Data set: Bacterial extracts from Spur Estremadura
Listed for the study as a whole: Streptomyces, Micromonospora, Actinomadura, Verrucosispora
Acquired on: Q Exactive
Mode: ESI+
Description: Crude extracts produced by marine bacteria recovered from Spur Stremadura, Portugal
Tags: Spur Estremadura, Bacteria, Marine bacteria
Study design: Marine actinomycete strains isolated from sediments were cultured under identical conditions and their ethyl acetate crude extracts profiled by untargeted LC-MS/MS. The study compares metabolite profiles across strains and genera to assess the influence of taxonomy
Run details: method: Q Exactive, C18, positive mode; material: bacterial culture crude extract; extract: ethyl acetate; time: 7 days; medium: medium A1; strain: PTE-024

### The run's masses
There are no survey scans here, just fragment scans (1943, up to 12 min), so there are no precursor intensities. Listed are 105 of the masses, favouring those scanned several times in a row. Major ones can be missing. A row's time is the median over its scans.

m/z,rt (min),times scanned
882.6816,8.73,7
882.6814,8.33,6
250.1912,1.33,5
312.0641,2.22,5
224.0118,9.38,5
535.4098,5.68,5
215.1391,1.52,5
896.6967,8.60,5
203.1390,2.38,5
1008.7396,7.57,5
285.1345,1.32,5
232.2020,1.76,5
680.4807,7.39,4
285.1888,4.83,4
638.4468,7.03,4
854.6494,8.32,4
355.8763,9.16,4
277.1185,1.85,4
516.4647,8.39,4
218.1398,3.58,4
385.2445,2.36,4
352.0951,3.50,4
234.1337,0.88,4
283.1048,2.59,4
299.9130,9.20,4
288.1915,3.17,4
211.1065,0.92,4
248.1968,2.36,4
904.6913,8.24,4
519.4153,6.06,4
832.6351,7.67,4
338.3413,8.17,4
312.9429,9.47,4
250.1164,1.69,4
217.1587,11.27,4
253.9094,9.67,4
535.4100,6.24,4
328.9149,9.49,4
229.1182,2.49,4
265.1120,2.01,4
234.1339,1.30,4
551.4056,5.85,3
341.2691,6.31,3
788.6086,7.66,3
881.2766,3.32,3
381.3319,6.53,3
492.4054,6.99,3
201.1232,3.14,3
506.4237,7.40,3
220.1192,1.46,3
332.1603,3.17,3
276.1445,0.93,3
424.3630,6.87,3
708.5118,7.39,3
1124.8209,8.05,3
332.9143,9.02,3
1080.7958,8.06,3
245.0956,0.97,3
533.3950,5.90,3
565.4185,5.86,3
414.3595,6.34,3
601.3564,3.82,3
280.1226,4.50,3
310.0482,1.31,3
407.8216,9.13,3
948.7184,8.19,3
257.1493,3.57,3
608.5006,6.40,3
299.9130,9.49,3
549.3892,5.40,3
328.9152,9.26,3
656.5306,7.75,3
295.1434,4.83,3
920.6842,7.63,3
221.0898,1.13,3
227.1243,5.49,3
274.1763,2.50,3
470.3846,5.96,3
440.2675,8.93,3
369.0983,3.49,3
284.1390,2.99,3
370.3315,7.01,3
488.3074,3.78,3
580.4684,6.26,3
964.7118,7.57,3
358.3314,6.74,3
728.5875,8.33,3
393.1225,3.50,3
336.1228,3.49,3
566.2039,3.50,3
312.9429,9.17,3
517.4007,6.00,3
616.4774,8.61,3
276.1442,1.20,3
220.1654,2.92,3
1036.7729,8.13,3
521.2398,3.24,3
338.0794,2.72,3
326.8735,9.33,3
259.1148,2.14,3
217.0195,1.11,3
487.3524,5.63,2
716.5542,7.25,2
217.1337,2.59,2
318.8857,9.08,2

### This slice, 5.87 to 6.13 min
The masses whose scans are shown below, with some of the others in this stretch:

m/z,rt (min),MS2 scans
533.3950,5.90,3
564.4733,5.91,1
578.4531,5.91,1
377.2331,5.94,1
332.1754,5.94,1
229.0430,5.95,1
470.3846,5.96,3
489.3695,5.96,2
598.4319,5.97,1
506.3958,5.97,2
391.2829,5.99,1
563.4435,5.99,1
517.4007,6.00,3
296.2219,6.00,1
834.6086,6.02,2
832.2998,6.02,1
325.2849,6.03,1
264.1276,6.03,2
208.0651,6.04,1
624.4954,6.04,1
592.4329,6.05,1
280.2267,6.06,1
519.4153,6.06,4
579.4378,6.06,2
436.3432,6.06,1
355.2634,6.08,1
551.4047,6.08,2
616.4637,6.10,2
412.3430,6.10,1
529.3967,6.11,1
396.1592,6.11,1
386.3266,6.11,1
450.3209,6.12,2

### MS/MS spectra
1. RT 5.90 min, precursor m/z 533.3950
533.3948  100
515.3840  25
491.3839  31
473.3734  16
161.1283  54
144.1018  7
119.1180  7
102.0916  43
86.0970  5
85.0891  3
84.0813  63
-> Likely formula C31H52N2O5 ([M+H]+, ion C31H53N2O5+). (p = 0.76). Class: Steroids and steroid derivatives.
Annotated peaks:
- 84.0813 C5H10N+
- 86.0970 C5H12N+
- 102.0916 C5H12NO+
- 119.1180 C5H15N2O+
- 144.1018 C7H14NO2+
- 161.1283 C7H17N2O2+
- 473.3734 C29H49N2O3+
- 491.3839 C29H51N2O4+
- 515.3840 C31H51N2O4+
- 533.3948 C31H53N2O5+ (precursor)

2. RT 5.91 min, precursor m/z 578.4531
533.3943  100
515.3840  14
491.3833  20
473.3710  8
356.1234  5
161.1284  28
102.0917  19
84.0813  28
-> Mass differences fit C2H7N to 533.3943. Low-mass fragments fit 102.0917 C5H12NO+, 84.0813 C5H10N+. Formula candidates: C33H60N3O5+, score 0.38. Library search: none.

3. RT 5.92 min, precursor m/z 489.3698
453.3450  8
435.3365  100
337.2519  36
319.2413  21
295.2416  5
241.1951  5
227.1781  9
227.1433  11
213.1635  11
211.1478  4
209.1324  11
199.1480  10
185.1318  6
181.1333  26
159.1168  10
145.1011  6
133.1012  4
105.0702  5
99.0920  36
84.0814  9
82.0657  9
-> Low-mass fragments fit 159.1168 C12H15+, 145.1011 C11H13+, 105.0702 C8H9+, 99.0920 C5H11N2+, 84.0814 C5H10N+, 82.0657 C5H8N+. No formula scored well. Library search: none. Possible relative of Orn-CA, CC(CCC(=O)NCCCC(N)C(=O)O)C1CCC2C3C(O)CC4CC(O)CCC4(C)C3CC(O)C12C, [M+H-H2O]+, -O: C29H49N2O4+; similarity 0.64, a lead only.

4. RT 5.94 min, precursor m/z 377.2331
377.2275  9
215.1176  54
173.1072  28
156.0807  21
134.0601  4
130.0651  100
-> Tentative composition C23H29N4O+. (p = 0.61).
Annotated peaks:
- 130.0651 C9H8N+
- 134.0601 C8H8NO+
- 156.0807 C11H10N+
- 173.1072 C11H13N2+
- 215.1176 C13H15N2O+

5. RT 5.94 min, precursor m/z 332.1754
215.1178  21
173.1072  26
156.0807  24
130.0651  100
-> Likely formula C21H21N3O ([M+H]+, ion C21H22N3O+). (p = 0.98).
Annotated peaks:
- 130.0651 C9H8N+
- 156.0807 C11H10N+
- 173.1072 C11H13N2+
- 215.1178 C13H15N2O+
Chance of each structure for C21H21N3O [M+H]+:
- CC(=O)NCCc1c(Cc2c[nH]c3ccccc23)[nH]c2ccccc12 (in silico): 17%
- none of these: 83%

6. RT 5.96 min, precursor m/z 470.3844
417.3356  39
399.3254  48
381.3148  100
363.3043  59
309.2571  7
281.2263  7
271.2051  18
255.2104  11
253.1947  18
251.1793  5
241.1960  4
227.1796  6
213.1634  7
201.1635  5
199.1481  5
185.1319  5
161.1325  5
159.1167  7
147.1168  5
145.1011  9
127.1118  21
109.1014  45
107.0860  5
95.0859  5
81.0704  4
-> Likely formula C27H48O5 ([M+NH4]+, ion C27H52NO5+). (p = 0.96). Class: Steroids and steroid derivatives.
Annotated peaks:
- 81.0704 C6H9+
- 95.0859 C7H11+
- 107.0860 C8H11+
- 109.1014 C8H13+
- 127.1118 C8H15O+
- 145.1011 C11H13+
- 147.1168 C11H15+
- 159.1167 C12H15+
- 161.1325 C12H17+
- 185.1319 C14H17+
- 199.1481 C15H19+
- 201.1635 C15H21+
- 213.1634 C16H21+
- 227.1796 C17H23+
- 241.1960 C18H25+
- 251.1793 C19H23+
- 253.1947 C19H25+
- 255.2104 C19H27+
- 381.3148 C27H41O+
- 399.3254 C27H43O2+
- 417.3356 C27H45O3+
Chance of each structure for C27H48O5 [M+NH4]+:
- 5beta-Bufol, CC(CCCC(C)(O)CO)C1CCC2C3C(O)CC4CC(O)CCC4(C)C3CC(O)C12C: 14%
- 5b-Cholestane-3a,7a,12a,24,25-pentol, CC(CCC(O)C(C)(C)O)C1CCC2C3C(O)CC4CC(O)CCC4(C)C3CC(O)C12C: 8%
- 5b-Cholestane-3a,7a,12a,23R,25-pentol, CC(CC(O)CC(C)(C)O)C1CCC2C3C(O)CC4CC(O)CCC4(C)C3CC(O)C12C: 5%
- 5beta-cholestane-3alpha,7alpha,12alpha,24,26-pentol, CC(CO)C(O)CCC(C)C1CCC2C3C(O)CC4CC(O)CCC4(C)C3CC(O)C12C: 4%
- none of these: 69%

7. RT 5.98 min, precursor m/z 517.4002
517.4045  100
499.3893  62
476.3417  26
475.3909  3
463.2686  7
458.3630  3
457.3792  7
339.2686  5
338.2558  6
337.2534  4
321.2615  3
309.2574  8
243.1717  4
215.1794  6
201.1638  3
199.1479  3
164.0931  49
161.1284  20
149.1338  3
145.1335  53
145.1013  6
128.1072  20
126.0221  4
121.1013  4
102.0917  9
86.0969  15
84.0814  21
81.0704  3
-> Mass differences fit H2O to 499.3893, C2H4O2 to 457.3792. Low-mass fragments fit 145.1013 C11H13+, 128.1072 C7H14NO+, 121.1013 C9H13+, 102.0917 C5H12NO+, 86.0969 C5H12N+, 84.0814 C5H10N+. No formula scored well. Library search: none.

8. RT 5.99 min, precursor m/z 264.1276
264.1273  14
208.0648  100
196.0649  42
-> Likely formula C12H17N5S ([M+H]+, ion C12H18N5S+). (p = 0.99).
Annotated peaks:
- 196.0649 C7H10N5S+
- 208.0648 C8H10N5S+
- 264.1273 C12H18N5S+ (precursor)
Chance of each structure for C12H17N5S [M+H]+:
- CSc1nc(NCC=C(C)C)c2ncn(C)c2n1: 50%
- CSc1nc(NCC=C(C)C)c2c(ncn2C)n1: 9%
- CSc1nc(NCC=C(C)C)c2n[nH]c(C)c2n1: 3%
- none of these: 38%

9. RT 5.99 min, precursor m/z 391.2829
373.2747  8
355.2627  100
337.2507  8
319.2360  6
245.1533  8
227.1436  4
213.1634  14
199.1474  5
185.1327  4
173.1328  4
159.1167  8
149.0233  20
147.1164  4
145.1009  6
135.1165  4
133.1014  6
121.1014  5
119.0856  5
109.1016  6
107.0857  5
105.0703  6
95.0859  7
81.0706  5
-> cholic acid, C24H40O5, [M+H-H2O]+, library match (level 2). SMILES CC(CCC(=O)O)C1CCC2C3C(O)CC4CC(O)CCC4(C)C3CC(O)C12C A positional isomer or stereoisomer could give the same spectrum.
Annotated peaks:
- 81.0706 C6H9+
- 95.0859 C7H11+
- 105.0703 C8H9+
- 107.0857 C8H11+
- 109.1016 C8H13+
- 119.0856 C9H11+
- 121.1014 C9H13+
- 133.1014 C10H13+
- 135.1165 C10H15+
- 145.1009 C11H13+
- 147.1164 C11H15+
- 149.0233 C8H5O3+
- 159.1167 C12H15+
- 173.1328 C13H17+
- 199.1474 C15H19+
- 213.1634 C16H21+
- 245.1533 C16H21O2+
- 355.2627 C24H35O2+
- 373.2747 C24H37O3+

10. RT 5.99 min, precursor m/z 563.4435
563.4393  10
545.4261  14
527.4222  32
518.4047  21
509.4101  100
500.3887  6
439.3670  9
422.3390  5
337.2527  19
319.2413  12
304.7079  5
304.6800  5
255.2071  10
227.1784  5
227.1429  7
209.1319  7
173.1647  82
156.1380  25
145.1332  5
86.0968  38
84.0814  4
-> Mass differences fit 2 H2O to 527.4222. Low-mass fragments fit 86.0968 C5H12N+. No formula scored well. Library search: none. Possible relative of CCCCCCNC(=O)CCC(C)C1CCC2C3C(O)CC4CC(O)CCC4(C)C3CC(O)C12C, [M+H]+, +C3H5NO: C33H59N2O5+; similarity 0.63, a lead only.

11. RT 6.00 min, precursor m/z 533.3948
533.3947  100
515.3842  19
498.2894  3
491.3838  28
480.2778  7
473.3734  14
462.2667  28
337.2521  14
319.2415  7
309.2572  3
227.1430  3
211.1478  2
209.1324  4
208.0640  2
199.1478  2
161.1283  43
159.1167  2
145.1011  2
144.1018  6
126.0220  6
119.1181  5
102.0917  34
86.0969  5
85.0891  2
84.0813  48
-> Ion formula C31H53N2O5+; adduct and structure open. (p = 1.00). Class: Steroids and steroid derivatives.
Annotated peaks:
- 84.0813 C5H10N+
- 86.0969 C5H12N+
- 102.0917 C5H12NO+
- 119.1181 C5H15N2O+
- 144.1018 C7H14NO2+
- 145.1011 C11H13+
- 159.1167 C12H15+
- 161.1283 C7H17N2O2+
- 199.1478 C15H19+
- 209.1324 C16H17+
- 211.1478 C16H19+
- 227.1430 C16H19O+
- 309.2572 C23H33+
- 473.3734 C29H49N2O3+
- 491.3838 C29H51N2O4+
- 515.3842 C31H51N2O4+
- 533.3947 C31H53N2O5+ (precursor)

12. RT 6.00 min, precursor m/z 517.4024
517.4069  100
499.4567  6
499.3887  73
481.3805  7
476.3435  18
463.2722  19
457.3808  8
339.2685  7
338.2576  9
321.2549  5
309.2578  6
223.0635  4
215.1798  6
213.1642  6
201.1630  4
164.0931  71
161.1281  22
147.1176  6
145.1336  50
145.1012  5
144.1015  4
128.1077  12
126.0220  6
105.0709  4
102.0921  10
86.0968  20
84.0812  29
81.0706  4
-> Mass differences fit C2H4O2 to 457.3808. Low-mass fragments fit 147.1176 C11H15+, 145.1012 C11H13+, 128.1077 C7H14NO+, 102.0921 C5H12NO+, 86.0968 C5H12N+, 84.0812 C5H10N+, 81.0706 C6H9+. No formula scored well. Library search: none.

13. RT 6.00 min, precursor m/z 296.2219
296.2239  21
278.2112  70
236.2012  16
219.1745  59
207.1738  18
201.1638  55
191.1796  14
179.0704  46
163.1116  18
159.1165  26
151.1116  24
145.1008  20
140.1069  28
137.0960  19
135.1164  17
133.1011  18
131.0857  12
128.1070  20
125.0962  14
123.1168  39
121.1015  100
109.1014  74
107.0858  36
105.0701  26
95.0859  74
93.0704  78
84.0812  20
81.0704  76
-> Ion formula C17H30NO3+; adduct and structure open. (p = 0.99).
Annotated peaks:
- 81.0704 C6H9+
- 84.0812 C5H10N+
- 93.0704 C7H9+
- 95.0859 C7H11+
- 105.0701 C8H9+
- 107.0858 C8H11+
- 109.1014 C8H13+
- 121.1015 C9H13+
- 123.1168 C9H15+
- 125.0962 C8H13O+
- 128.1070 C7H14NO+
- 131.0857 C10H11+
- 133.1011 C10H13+
- 135.1164 C10H15+
- 137.0960 C9H13O+
- 140.1069 C8H14NO+
- 145.1008 C11H13+
- 151.1116 C10H15O+
- 159.1165 C12H15+
- 163.1116 C11H15O+
- 191.1796 C14H23+
- 201.1638 C15H21+
- 207.1738 C14H23O+
- 219.1745 C15H23O+
- 236.2012 C15H26NO+
- 278.2112 C17H28NO2+
- 296.2239 C17H30NO3+ (precursor)

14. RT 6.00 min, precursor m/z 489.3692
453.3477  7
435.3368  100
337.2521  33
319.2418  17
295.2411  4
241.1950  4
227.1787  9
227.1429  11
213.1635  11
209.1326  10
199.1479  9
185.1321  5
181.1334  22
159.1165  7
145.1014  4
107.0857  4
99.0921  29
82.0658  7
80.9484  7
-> Mass differences fit 3 H2O to 435.3368. Low-mass fragments fit 159.1165 C12H15+, 99.0921 C5H11N2+, 82.0658 C5H8N+. No formula scored well. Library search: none. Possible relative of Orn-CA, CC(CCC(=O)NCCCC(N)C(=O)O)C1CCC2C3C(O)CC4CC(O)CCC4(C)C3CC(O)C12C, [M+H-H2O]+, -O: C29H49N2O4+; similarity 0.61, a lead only.

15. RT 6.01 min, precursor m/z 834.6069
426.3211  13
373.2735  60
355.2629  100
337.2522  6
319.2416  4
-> Appears at about the same time as scan 9, and together they fit one molecule, C24H40O5, as [M+H-H2O]+ there and [2M+NH4]+ here. That would make the ion C48H84NO10+.
Annotated peaks:
- 319.2416 C24H31+
- 337.2522 C24H33O+
- 355.2629 C24H35O2+
- 373.2735 C24H37O3+
- 426.3211 C24H44NO5+

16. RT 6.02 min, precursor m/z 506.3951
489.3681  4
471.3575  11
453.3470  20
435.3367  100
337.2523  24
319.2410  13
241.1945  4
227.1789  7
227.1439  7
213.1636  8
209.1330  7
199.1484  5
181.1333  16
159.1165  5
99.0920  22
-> Mass differences fit H2O + NH3 to 471.3575. Formula candidates: C29H52N3O4+, score 0.77. Top candidate: [M+H]+ of C29H51N3O4. Under C29H52N3O4+: peaks explained: 489.3681 C29H49N2O4+, 471.3575 C29H47N2O3+, 453.3470 C29H45N2O2+, 435.3367 C29H43N2O+, 241.1945 C18H25+, 227.1789 C17H23+, 227.1439 C16H19O+, 213.1636 C16H21+, 209.1330 C16H17+, 199.1484 C15H19+, 181.1333 C10H17N2O+, 159.1165 C12H15+, 99.0920 C5H11N2+. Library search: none. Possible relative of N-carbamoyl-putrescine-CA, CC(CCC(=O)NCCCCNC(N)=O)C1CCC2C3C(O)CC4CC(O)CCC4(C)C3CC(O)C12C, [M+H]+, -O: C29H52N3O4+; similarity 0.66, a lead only.

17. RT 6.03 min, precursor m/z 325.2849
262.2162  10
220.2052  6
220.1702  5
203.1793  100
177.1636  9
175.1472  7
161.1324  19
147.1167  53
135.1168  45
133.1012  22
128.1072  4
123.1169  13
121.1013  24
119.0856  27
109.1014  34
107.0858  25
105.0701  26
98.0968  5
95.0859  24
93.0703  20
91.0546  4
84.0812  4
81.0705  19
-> Low-mass fragments fit 161.1324 C12H17+, 147.1167 C11H15+, 135.1168 C10H15+, 133.1012 C10H13+, 123.1169 C9H15+, 121.1013 C9H13+, 119.0856 C9H11+, 109.1014 C8H13+, 107.0858 C8H11+, 105.0701 C8H9+, 95.0859 C7H11+, 93.0703 C7H9+, 81.0705 C6H9+. Formula candidates: C19H37N2O2+, score 0.41. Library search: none.

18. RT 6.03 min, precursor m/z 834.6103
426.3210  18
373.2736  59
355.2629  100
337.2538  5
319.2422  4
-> Appears at about the same time as scan 9, and together they fit one molecule, C24H40O5, as [M+H-H2O]+ there and [2M+NH4]+ here. That would make the ion C48H84NO10+.
Annotated peaks:
- 319.2422 C24H31+
- 337.2538 C24H33O+
- 355.2629 C24H35O2+
- 373.2736 C24H37O3+
- 426.3210 C24H44NO5+

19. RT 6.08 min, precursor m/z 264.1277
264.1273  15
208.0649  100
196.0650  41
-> Likely formula C12H17N5S ([M+H]+, ion C12H18N5S+). (p = 0.99).
Annotated peaks:
- 196.0650 C7H10N5S+
- 208.0649 C8H10N5S+
- 264.1273 C12H18N5S+ (precursor)
Chance of each structure for C12H17N5S [M+H]+:
- CSc1nc(NCC=C(C)C)c2ncn(C)c2n1: 50%
- CSc1nc(NCC=C(C)C)c2c(ncn2C)n1: 9%
- CSc1nc(NCC=C(C)C)c2n[nH]c(C)c2n1: 3%
- none of these: 38%

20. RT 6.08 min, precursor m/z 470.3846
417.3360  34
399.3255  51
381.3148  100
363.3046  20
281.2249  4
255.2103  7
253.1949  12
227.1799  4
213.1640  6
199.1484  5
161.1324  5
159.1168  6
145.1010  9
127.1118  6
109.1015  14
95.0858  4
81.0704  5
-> Likely formula C27H48O5 ([M+NH4]+, ion C27H52NO5+). (p = 0.97).
Annotated peaks:
- 81.0704 C6H9+
- 95.0858 C7H11+
- 109.1015 C8H13+
- 127.1118 C8H15O+
- 145.1010 C11H13+
- 159.1168 C12H15+
- 161.1324 C12H17+
- 199.1484 C15H19+
- 213.1640 C16H21+
- 227.1799 C17H23+
- 253.1949 C19H25+
- 255.2103 C19H27+
- 381.3148 C27H41O+
- 399.3255 C27H43O2+
- 417.3360 C27H45O3+
Chance of each structure for C27H48O5 [M+NH4]+:
- 5beta-Bufol, CC(CCCC(C)(O)CO)C1CCC2C3C(O)CC4CC(O)CCC4(C)C3CC(O)C12C: 14%
- 5b-Cholestane-3a,7a,12a,24,25-pentol, CC(CCC(O)C(C)(C)O)C1CCC2C3C(O)CC4CC(O)CCC4(C)C3CC(O)C12C: 8%
- 5b-Cholestane-3a,7a,12a,23R,25-pentol, CC(CC(O)CC(C)(C)O)C1CCC2C3C(O)CC4CC(O)CCC4(C)C3CC(O)C12C: 5%
- 5beta-cholestane-3alpha,7alpha,12alpha,24,26-pentol, CC(CO)C(O)CCC(C)C1CCC2C3C(O)CC4CC(O)CCC4(C)C3CC(O)C12C: 4%
- none of these: 69%

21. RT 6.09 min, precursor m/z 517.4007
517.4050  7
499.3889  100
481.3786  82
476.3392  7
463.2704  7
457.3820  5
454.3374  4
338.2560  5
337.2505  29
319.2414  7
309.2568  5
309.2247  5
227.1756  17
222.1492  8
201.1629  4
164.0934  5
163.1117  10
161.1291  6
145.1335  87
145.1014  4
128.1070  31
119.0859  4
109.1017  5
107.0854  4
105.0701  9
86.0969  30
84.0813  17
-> Ion formula C31H53N2O4+; adduct and structure open. (p = 1.00). Class: Steroids and steroid derivatives. May be an in-source fragment.
Annotated peaks:
- 84.0813 C5H10N+
- 86.0969 C5H12N+
- 105.0701 C8H9+
- 107.0854 C8H11+
- 109.1017 C8H13+
- 119.0859 C9H11+
- 128.1070 C7H14NO+
- 145.1014 C11H13+
- 145.1335 C7H17N2O+
- 161.1291 C7H17N2O2+
- 163.1117 C11H15O+
- 201.1629 C15H21+
- 222.1492 C13H20NO2+
- 227.1756 C12H23N2O2+
- 309.2568 C23H33+
- 337.2505 C19H33N2O3+
- 481.3786 C31H49N2O2+
- 499.3889 C31H51N2O3+
- 517.4050 C31H53N2O4+ (precursor)

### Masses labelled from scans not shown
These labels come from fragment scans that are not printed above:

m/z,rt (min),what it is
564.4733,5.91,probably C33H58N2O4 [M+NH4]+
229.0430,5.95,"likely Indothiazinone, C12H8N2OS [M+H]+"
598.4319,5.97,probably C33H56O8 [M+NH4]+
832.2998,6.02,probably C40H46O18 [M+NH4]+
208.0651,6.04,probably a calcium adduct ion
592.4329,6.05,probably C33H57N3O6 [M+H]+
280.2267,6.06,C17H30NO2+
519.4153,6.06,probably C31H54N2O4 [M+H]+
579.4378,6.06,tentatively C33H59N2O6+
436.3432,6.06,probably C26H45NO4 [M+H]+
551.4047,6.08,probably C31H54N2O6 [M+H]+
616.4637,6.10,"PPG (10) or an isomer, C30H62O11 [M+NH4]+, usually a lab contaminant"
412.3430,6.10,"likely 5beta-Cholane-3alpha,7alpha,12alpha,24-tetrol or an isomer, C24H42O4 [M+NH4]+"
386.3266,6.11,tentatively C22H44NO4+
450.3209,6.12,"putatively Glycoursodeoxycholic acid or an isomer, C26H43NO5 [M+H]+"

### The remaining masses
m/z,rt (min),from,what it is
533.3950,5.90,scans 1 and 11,probably C31H52N2O5 [M+H]+
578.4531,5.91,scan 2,unassigned
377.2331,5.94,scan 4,tentatively C23H29N4O+
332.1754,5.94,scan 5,probably C21H21N3O [M+H]+
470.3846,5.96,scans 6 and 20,probably C27H48O5 [M+NH4]+
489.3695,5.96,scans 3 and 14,unassigned
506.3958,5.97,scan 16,unassigned
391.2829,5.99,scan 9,"putatively cholic acid, C24H40O5 [M+H-H2O]+"
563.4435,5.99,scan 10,unassigned
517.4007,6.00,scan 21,C31H53N2O4+
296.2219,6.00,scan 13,C17H30NO3+
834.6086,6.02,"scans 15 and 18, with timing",probably [2M+NH4]+ of the molecule that gives 391.2829 (putatively cholic acid)
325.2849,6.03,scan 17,unassigned
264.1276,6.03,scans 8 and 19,probably C12H17N5S [M+H]+
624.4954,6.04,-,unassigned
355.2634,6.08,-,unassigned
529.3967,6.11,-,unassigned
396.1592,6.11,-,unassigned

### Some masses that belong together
- At 5.99 min, 2 masses probably come from one molecule, putatively cholic acid (C24H40O5): 391.2829 [M+H-H2O]+ and 834.6086 [2M+NH4]+.